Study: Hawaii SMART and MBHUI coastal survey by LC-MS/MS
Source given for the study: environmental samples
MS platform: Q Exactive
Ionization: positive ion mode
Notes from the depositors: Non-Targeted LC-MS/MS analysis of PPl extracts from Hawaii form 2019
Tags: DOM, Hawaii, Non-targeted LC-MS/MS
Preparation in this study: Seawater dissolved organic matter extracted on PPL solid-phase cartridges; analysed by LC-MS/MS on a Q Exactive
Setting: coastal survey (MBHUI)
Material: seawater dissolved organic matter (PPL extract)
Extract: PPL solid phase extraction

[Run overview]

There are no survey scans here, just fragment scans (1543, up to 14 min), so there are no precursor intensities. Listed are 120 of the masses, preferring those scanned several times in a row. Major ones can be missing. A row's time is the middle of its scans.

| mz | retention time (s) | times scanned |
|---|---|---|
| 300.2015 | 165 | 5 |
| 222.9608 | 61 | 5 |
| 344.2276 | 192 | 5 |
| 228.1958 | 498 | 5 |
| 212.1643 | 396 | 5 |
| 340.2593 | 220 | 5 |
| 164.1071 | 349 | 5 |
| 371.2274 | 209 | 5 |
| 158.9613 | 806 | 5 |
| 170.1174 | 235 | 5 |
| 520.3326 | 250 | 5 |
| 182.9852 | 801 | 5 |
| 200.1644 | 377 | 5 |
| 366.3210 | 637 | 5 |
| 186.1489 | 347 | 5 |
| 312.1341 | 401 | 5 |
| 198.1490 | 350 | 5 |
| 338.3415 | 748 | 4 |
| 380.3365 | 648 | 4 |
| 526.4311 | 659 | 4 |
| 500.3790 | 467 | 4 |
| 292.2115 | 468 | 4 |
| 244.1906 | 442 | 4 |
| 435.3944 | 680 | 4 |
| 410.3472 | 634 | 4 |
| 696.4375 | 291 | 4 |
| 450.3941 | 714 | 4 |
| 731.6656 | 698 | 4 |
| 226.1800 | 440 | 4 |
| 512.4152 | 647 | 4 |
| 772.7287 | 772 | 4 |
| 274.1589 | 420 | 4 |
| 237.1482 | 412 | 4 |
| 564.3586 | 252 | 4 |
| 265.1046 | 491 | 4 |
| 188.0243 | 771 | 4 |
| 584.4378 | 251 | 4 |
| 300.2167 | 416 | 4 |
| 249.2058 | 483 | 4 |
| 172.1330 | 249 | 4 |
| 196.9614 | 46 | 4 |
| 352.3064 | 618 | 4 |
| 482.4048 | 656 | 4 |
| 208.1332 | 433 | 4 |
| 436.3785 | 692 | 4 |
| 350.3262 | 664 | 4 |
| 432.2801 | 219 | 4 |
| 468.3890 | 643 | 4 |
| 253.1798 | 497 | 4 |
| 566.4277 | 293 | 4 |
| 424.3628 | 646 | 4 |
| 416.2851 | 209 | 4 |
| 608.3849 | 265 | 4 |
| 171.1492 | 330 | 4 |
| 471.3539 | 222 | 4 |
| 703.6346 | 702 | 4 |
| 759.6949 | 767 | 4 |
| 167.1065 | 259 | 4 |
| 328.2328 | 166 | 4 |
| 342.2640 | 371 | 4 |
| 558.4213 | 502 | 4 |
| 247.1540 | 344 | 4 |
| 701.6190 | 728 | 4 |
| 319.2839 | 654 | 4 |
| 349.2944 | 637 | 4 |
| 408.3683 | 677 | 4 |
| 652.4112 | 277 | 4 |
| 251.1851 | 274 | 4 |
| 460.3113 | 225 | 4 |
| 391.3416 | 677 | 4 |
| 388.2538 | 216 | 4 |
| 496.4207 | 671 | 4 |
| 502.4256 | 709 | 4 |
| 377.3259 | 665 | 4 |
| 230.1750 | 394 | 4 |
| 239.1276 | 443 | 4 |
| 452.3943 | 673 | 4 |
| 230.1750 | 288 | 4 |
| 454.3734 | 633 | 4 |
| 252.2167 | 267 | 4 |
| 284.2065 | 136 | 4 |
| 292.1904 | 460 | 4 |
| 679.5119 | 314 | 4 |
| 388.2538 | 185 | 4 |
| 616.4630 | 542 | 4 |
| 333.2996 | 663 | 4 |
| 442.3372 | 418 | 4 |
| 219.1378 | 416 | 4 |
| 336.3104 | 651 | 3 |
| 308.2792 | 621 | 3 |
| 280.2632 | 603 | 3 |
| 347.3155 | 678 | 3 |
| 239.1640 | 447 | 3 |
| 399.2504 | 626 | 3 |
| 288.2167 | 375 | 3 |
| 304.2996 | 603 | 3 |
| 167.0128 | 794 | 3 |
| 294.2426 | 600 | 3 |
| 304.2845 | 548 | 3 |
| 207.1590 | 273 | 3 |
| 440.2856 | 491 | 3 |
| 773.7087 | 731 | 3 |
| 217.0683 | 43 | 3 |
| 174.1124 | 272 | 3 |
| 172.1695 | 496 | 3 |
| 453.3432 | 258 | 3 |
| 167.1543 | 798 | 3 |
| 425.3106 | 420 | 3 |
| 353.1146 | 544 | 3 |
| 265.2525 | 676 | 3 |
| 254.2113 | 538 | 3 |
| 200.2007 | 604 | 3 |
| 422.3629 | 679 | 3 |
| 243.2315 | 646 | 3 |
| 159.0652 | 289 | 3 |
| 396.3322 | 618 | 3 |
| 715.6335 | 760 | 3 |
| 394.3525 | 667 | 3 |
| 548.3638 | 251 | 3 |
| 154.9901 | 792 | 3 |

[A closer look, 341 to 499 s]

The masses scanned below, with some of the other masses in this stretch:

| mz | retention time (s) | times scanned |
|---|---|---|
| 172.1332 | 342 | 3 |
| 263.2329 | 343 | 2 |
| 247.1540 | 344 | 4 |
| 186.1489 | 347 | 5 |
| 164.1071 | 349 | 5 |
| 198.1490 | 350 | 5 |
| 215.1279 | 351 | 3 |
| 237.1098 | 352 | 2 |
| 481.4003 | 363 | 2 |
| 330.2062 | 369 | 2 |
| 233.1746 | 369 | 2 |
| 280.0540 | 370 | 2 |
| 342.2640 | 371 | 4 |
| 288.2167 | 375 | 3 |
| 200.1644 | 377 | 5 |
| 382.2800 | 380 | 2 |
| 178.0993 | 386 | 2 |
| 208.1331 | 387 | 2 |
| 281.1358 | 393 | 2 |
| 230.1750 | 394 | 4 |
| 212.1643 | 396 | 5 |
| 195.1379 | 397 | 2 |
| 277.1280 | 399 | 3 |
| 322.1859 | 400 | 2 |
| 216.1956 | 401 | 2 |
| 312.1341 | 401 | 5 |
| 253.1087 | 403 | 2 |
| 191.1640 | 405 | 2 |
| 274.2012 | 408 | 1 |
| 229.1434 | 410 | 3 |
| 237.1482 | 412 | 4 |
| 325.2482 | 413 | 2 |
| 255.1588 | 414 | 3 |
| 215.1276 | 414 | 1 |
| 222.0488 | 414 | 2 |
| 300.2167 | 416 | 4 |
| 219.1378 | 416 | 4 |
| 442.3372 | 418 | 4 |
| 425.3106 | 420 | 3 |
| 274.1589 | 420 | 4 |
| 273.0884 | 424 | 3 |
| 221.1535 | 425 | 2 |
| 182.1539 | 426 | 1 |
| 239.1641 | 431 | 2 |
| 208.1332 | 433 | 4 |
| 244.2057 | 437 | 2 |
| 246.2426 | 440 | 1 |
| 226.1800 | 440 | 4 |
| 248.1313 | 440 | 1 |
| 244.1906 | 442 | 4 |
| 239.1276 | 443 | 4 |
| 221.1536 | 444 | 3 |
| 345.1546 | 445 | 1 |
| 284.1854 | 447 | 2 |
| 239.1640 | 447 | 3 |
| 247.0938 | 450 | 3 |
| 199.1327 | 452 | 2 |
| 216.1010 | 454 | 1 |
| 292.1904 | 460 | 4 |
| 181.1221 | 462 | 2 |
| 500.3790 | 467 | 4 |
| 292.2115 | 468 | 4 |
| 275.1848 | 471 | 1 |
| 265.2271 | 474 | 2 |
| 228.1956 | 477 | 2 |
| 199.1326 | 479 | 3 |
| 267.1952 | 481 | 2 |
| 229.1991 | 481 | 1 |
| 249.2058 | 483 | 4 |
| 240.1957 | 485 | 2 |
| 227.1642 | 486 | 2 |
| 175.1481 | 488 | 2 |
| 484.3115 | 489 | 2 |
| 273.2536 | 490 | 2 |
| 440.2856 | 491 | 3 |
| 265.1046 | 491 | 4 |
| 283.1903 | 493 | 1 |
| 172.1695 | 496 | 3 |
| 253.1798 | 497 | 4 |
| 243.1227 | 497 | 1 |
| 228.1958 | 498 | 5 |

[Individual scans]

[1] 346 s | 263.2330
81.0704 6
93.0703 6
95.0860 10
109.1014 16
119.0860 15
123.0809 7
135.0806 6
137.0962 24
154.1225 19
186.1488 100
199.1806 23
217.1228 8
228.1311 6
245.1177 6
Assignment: No confident match or formula.

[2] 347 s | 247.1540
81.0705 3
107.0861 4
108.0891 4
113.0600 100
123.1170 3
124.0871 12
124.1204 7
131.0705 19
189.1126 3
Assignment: Fragment formulas: 131.0705 C6H11O3+, 113.0600 C6H9O2+, 107.0861 C8H11+. Ion C12H23O5+, likely [M+H]+ of C12H22O5; structure open. (p = 0.81)

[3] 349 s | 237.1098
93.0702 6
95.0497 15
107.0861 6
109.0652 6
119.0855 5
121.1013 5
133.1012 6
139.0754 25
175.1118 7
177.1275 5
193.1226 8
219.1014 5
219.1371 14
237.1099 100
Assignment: A weak lead: FA 11:2;O2, C11H18O4, [M+Na]+. Another ion of the same compound would help confirm this. (p = 0.56)

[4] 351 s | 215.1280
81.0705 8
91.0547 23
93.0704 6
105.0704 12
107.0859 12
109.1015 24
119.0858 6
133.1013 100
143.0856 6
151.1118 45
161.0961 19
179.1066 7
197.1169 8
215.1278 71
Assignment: Elutes with scan 3, and together they fit one molecule, C11H18O4, as [M+Na]+ there and [M+H]+ here. Precursor loses 3 H2O to 161.0961, CH2O2 + H2O to 151.1118. Peaks explained: 151.1118 C10H15O+, 133.1013 C10H13+, 109.1015 C8H13+. A weak lead: FA 11:2;O2, C11H18O4, [M+H]+. (p = 0.61)

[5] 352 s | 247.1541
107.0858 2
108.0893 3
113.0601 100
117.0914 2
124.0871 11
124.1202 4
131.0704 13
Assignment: Fragments: 131.0704 C6H11O3+, 113.0601 C6H9O2+. Ion C12H23O5+, likely [M+H]+ of C12H22O5; structure open. (p = 0.81)

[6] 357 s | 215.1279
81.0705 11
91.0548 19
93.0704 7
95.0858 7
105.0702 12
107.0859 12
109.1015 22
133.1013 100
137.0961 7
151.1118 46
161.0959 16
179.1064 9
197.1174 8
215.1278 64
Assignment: Appears at about the same time as scan 3, and together they fit one molecule, C11H18O4, as [M+Na]+ there and [M+H]+ here. Precursor loses 3 H2O to 161.0959, CH2O2 + H2O to 151.1118. Fragments: 151.1118 C10H15O+, 133.1013 C10H13+, 109.1015 C8H13+. A weak lead: FA 11:2;O2, C11H18O4, [M+H]+. (p = 0.61)

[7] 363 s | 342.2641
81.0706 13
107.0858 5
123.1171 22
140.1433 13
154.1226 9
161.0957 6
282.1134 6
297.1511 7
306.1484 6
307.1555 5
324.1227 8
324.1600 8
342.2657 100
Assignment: Fragment formulas: 123.1171 C9H15+, 81.0706 C6H9+. Ion formula probably C19H36NO4+. (p = 0.81)

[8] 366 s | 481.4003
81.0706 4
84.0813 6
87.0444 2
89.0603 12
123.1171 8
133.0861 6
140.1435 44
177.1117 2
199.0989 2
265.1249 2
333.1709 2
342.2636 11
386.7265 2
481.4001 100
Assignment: Assigned ions: 140.1435 C9H18N+, 123.1171 C9H15+, 84.0813 C5H10N+. [M+H]+ of C28H52N2O4, probably Bis(2,2,6,6-tetramethyl-4-piperidyl)sebacate, CC1(C)CC(OC(=O)CCCCCCCCC(=O)OC2CC(C)(C)NC(C)(C)C2)CC(C)(C)N1. (p = 0.79). Class: Fatty Acyls.
Ranked candidates for C28H52N2O4 [M+H]+: Bis(2,2,6,6-tetramethyl-4-piperidyl)sebacate, CC1(C)CC(OC(=O)CCCCCCCCC(=O)OC2CC(C)(C)NC(C)(C)C2)CC(C)(C)N1 (0.79) | other (0.21)

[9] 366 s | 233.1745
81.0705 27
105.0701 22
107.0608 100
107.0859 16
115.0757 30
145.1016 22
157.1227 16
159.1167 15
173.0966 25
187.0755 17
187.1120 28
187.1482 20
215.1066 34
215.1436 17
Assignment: By mass alone: 157.1227 C9H17O2+, 115.0757 C6H11O2+, 107.0608 C6H7N2+.

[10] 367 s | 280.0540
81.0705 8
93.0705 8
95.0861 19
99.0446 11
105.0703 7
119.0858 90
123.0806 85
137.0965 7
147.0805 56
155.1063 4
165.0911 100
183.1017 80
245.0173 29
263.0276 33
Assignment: Precursor loses NH3 to 263.0276, H2O + NH3 to 245.0173. Peaks explained: 147.0805 C10H11O+, 123.0806 C8H11O+, 119.0858 C9H11+. Ion C10H19BrNO3+, likely [M+NH4]+ of C10H15BrO3; structure open. (p = 0.91)

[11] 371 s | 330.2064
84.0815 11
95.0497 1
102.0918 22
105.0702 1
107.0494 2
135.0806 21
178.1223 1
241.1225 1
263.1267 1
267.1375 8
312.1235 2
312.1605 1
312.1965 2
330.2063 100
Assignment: Fragments: 135.0806 C9H11O+, 107.0494 C7H7O+, 102.0918 C5H12NO+, 84.0815 C5H10N+. [M+H]+ of C20H27NO3; a weak lead is CN(C)CC(O)COc1ccc(C(C)(C)c2ccc(O)cc2)cc1 or something close to it. (p = 0.51). Class: Benzene and substituted derivatives.
Ranked candidates for C20H27NO3 [M+H]+: CN(C)CC(O)COc1ccc(C(C)(C)c2ccc(O)cc2)cc1 (0.35) | CCNCC(O)COc1ccc(C(C)(C)c2ccc(O)cc2)cc1 (in silico) (0.07) | other (0.58)

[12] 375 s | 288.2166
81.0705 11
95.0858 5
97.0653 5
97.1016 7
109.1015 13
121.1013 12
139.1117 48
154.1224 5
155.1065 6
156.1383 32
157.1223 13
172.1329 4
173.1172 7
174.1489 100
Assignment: Peaks explained: 174.1489 C9H20NO2+, 139.1117 C9H15O+. Composition C15H30NO4+; not identified further. (p = 0.99)

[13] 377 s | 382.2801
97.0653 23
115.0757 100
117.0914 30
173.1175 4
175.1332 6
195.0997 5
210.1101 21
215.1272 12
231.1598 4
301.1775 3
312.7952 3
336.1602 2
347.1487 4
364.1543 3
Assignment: Ion C18H40NO7+, likely [M+NH4]+ of C18H36O7; structure open. (p = 0.80)

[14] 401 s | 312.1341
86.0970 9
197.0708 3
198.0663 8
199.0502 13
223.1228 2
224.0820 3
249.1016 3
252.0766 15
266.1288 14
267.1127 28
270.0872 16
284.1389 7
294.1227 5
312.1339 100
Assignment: Peaks explained: 270.0872 C14H12N3O3+, 267.1127 C16H15N2O2+, 266.1288 C16H16N3O+, 252.0766 C14H10N3O2+. C17H17N3O3, seen as [M+H]+; assigned to Imazaquin, CC(C)C1(C)NC(c2nc3ccccc3cc2C(=O)O)=NC1=O. (p = 0.97).
Ranked candidates for C17H17N3O3 [M+H]+: Imazaquin, CC(C)C1(C)NC(c2nc3ccccc3cc2C(=O)O)=NC1=O (0.97) | other (0.03)

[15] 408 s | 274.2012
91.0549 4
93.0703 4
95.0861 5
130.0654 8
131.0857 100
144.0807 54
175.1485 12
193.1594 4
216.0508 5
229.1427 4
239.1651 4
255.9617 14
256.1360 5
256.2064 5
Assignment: Ion formula probably C14H28NO4+. The call may need more than this one scan. (p = 0.73)

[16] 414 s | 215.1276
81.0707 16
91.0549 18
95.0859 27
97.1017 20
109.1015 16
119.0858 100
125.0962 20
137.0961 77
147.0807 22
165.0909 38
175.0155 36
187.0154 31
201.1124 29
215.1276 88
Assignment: Assigned ions: 165.0909 C10H13O2+, 137.0961 C9H13O+, 119.0858 C9H11+. Ion C11H19O4+, likely [M+H]+ of C11H18O4; structure open. (p = 0.95)

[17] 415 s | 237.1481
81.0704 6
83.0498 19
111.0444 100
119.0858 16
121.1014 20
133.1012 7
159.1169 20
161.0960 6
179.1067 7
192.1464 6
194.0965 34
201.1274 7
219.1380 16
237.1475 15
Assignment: Precursor loses H2O to 219.1380. Ion C14H21O3+, likely [M+H]+ of C14H20O3; structure open. (p = 0.88)

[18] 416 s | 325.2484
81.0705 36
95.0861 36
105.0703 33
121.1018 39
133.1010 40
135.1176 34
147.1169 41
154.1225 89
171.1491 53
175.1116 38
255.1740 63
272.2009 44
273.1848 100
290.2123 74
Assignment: Precursor loses H2O + NH3 to 290.2123. Ion formula probably C18H33N2O3+. The call may need more than this one scan. (p = 0.66)

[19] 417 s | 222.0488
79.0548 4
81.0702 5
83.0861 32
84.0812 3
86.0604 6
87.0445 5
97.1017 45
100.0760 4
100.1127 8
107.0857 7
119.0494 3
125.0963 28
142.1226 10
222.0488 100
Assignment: Peaks explained: 142.1226 C8H16NO+, 100.1127 C6H14N+, 97.1017 C7H13+, 83.0861 C6H11+. Ion C8H17BrNO+, likely [M+H]+ of C8H16BrNO; structure open. (p = 0.92). Class: Fatty Acyls.
Ranked candidates for C8H16BrNO [M+H]+: 8-bromooctanamide, NC(=O)CCCCCCCBr (0.50) | other (0.50)

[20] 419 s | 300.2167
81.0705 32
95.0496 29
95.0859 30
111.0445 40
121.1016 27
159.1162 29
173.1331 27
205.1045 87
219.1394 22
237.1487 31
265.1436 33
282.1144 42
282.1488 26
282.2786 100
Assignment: Composition C16H30NO4+; not identified further. A better scan would help confirm this. (p = 0.95)

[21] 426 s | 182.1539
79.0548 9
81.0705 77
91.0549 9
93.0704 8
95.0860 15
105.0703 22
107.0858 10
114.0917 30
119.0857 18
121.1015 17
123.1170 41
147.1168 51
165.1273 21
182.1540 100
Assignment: Fragments: 147.1168 C11H15+, 81.0705 C6H9+. Composition C11H20NO+; not identified further. (p = 0.99)

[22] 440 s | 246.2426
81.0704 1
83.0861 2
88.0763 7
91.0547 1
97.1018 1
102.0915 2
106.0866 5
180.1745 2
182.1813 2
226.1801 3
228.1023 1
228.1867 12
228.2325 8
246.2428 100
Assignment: Precursor loses H2O to 228.2325. Assigned product ions: 228.2325 C14H30NO+, 180.1745 C12H22N+, 97.1018 C7H13+, 83.0861 C6H11+. Composition C14H32NO2+; not identified further. (p = 0.98)

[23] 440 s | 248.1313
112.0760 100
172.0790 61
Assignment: Assigned product ions: 172.0790 C8H14NOS+, 112.0760 C6H10NO+. Ion formula probably C11H22NO3S+. (p = 0.64)

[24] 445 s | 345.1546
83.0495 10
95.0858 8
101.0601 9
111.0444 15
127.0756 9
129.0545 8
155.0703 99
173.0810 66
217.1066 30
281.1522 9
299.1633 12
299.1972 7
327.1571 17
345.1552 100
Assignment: Composition C16H25O8+; not identified further. (p = 0.95)

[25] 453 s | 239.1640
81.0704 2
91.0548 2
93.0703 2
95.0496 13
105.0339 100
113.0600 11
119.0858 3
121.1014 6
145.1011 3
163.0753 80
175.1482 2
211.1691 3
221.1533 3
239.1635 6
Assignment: Assigned product ions: 105.0339 C7H5O+, 95.0496 C6H7O+. Ion C14H23O3+, likely [M+H]+ of C14H22O3; structure open. (p = 0.85)

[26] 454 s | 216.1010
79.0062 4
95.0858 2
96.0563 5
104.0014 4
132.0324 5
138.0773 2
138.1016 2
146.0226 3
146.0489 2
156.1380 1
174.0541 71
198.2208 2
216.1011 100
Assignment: Losses: C3H6 (propene) to 174.0541. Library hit: Atrazine; C8H14ClN5; [M+H]+; CCNc1nc(Cl)nc(NC(C)C)n1. Compound class: Organoheterocyclic compounds > Triazines.

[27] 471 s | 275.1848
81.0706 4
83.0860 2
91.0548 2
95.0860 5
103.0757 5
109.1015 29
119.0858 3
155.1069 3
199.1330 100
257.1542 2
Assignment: Assigned product ions: 199.1330 C11H19O3+, 109.1015 C8H13+, 103.0757 C5H11O2+, 95.0860 C7H11+. Ion C14H27O5+, likely [M+H]+ of C14H26O5; structure open. (p = 0.97) Class: Fatty Acyls.

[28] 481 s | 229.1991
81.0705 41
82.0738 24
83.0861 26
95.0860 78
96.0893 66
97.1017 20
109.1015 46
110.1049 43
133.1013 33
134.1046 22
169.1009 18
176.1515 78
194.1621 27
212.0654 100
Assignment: Precursor loses H2O + NH3 to 194.1621. Composition C13H26NO2+; not identified further. The selected precursor is its M+1 isotope peak.

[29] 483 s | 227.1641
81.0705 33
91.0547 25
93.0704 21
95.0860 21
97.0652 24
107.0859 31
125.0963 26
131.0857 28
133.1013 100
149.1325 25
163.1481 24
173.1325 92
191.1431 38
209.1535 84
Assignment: Assigned product ions: 209.1535 C13H21O2+, 173.1325 C13H17+, 133.1013 C10H13+. Composition C13H23O3+; not identified further. (p = 1.00)

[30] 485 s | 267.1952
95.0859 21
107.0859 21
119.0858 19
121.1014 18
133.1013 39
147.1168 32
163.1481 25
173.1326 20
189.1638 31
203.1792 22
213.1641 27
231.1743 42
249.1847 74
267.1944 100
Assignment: Precursor loses H2O to 249.1847, 2 H2O to 231.1743, 3 H2O to 213.1641, CH2O2 + H2O to 203.1792. Formula candidates: C16H27O3+, score 0.94. Assuming C16H27O3+: peaks explained: 249.1847 C16H25O2+, 231.1743 C16H23O+.

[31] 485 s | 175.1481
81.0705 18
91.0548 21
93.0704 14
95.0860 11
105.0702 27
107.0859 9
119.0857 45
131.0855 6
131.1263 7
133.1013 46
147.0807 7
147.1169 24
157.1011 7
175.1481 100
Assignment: Fragments: 147.1169 C11H15+, 133.1013 C10H13+, 119.0857 C9H11+, 105.0702 C8H9+, 91.0548 C7H7+, 81.0705 C6H9+. Composition C13H19+; not identified further. May be an in-source fragment. (p = 1.00)

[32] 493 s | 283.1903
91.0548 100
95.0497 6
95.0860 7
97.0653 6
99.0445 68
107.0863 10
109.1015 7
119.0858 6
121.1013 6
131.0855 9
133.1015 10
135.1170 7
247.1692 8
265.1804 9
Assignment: Assigned product ions: 265.1804 C16H25O3+, 133.1015 C10H13+, 131.0855 C10H11+, 107.0863 C8H11+, 99.0445 C5H7O2+, 91.0548 C7H7+. Ion C16H27O4+, likely [M+H]+ of C16H26O4; structure open. (p = 0.80)

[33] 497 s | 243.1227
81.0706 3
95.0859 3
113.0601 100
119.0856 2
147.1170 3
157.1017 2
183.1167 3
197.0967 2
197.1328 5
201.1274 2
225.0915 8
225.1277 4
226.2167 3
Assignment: Ion formula probably C12H19O5+. Another ion of the same compound would help confirm this. (p = 0.62)

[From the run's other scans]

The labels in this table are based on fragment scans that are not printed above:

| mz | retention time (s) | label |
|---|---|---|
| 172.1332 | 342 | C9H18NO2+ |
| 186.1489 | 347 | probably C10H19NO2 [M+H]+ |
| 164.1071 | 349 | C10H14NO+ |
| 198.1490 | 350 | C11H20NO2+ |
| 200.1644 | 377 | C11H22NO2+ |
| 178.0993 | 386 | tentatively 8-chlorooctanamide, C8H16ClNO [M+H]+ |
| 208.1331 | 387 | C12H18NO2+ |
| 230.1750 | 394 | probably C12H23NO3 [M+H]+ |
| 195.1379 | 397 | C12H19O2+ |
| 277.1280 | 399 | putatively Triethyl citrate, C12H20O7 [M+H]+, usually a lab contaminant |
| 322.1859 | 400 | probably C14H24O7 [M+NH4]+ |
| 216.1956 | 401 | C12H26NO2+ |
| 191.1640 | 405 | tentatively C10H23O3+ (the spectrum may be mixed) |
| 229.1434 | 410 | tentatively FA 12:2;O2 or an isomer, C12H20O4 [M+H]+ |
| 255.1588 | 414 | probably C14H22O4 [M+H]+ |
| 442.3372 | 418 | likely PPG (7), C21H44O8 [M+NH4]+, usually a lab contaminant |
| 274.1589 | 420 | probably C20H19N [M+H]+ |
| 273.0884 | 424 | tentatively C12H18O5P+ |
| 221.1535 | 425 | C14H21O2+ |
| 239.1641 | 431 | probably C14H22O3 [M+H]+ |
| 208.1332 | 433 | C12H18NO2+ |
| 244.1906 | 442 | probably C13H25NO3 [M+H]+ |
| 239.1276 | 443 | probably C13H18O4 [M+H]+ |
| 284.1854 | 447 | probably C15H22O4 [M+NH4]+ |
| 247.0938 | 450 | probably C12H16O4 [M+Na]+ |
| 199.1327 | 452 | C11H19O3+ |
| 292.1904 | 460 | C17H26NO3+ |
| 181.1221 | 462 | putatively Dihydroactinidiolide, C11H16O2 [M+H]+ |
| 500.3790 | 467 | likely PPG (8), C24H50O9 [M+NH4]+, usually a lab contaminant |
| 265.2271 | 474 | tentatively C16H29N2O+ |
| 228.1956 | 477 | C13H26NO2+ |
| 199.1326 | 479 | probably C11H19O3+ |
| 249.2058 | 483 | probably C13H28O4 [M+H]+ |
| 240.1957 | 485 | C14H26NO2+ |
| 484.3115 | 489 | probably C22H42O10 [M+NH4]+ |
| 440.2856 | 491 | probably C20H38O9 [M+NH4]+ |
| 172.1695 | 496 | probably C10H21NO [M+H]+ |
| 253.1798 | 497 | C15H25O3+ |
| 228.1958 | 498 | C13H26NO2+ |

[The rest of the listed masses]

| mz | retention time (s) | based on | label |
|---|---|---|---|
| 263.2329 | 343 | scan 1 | unknown |
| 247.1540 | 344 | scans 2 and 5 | probably C12H22O5 [M+H]+ |
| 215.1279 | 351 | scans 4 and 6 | tentatively FA 11:2;O2, C11H18O4 [M+H]+ |
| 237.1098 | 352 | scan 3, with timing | probably [M+Na]+ of the molecule that gives 215.1279 (tentatively FA 11:2;O2) |
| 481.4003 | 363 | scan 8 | likely Bis(2,2,6,6-tetramethyl-4-piperidyl)sebacate, C28H52N2O4 [M+H]+, usually a lab contaminant |
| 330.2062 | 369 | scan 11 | tentatively CN(C)CC(O)COc1ccc(C(C)(C)c2ccc(O)cc2)cc1 or an isomer, C20H27NO3 [M+H]+, usually a lab contaminant |
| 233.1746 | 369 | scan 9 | unknown |
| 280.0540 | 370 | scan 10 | probably C10H15BrO3 [M+NH4]+ |
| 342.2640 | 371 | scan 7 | tentatively C19H36NO4+ |
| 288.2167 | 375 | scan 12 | C15H30NO4+ |
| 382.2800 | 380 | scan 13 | probably C18H36O7 [M+NH4]+ |
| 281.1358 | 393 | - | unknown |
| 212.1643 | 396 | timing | probably [M+H-H2O]+ of the molecule that gives 230.1750 (C12H23NO3) |
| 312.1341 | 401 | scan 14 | Imazaquin, C17H17N3O3 [M+H]+ |
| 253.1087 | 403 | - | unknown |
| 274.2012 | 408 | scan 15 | tentatively C14H28NO4+ |
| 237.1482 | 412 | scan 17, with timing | probably [M+H-H2O]+ of the molecule that gives 255.1588 (C14H22O4) |
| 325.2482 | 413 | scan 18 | tentatively C18H33N2O3+ |
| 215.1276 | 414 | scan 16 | probably C11H18O4 [M+H]+ |
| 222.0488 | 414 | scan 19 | probably C8H16BrNO [M+H]+ |
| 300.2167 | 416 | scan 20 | probably C16H30NO4+ |
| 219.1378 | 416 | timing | probably [M+H-2H2O]+ of the molecule that gives 255.1588 (C14H22O4) |
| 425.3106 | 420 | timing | probably [M+H]+ of the molecule that gives 442.3372 (likely PPG (7)), usually a lab contaminant |
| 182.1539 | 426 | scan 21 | C11H20NO+ |
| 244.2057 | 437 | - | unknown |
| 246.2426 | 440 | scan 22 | C14H32NO2+ |
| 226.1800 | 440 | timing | probably [M+H-H2O]+ of the molecule that gives 244.1906 (C13H25NO3) |
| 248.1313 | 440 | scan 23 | tentatively C11H22NO3S+ |
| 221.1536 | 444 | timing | probably [M+H-H2O]+ of the molecule that gives 239.1640 (C14H22O3) |
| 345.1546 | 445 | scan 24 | C16H25O8+ |
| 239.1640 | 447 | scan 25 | probably C14H22O3 [M+H]+ |
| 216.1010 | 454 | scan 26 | putatively Atrazine, C8H14ClN5 [M+H]+ |
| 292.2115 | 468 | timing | probably [M+NH4]+ of the molecule that gives 275.1848 (C14H26O5) |
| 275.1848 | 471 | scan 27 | probably C14H26O5 [M+H]+ |
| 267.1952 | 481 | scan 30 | unknown |
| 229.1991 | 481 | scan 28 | perhaps an isotope peak of C13H26NO2+ |
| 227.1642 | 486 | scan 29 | C13H23O3+ |
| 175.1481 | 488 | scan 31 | C13H19+ |
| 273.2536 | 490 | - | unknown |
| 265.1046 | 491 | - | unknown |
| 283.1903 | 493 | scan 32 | probably C16H26O4 [M+H]+ |
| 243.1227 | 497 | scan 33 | tentatively C12H19O5+ |

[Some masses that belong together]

- At 351 s, 2 masses probably come from one molecule, tentatively FA 11:2;O2 (C11H18O4): 215.1279 [M+H]+ and 237.1098 [M+Na]+.
- At 394 s, 2 masses probably come from one molecule, C12H23NO3: 230.1750 [M+H]+ and 212.1643 [M+H-H2O]+.
- At 414 s, 3 masses probably come from one molecule, C14H22O4: 255.1588 [M+H]+, 237.1482 [M+H-H2O]+ and 219.1378 [M+H-2H2O]+.
- At 418 s, 2 masses probably come from one molecule, likely PPG (7) (C21H44O8), usually a lab contaminant: 442.3372 [M+NH4]+ and 425.3106 [M+H]+.
- At 442 s, 2 masses probably come from one molecule, C13H25NO3: 244.1906 [M+H]+ and 226.1800 [M+H-H2O]+.
- At 447 s, 2 masses probably come from one molecule, C14H22O3: 239.1640 [M+H]+ and 221.1536 [M+H-H2O]+.
- At 471 s, 2 masses probably come from one molecule, C14H26O5: 275.1848 [M+H]+ and 292.2115 [M+NH4]+.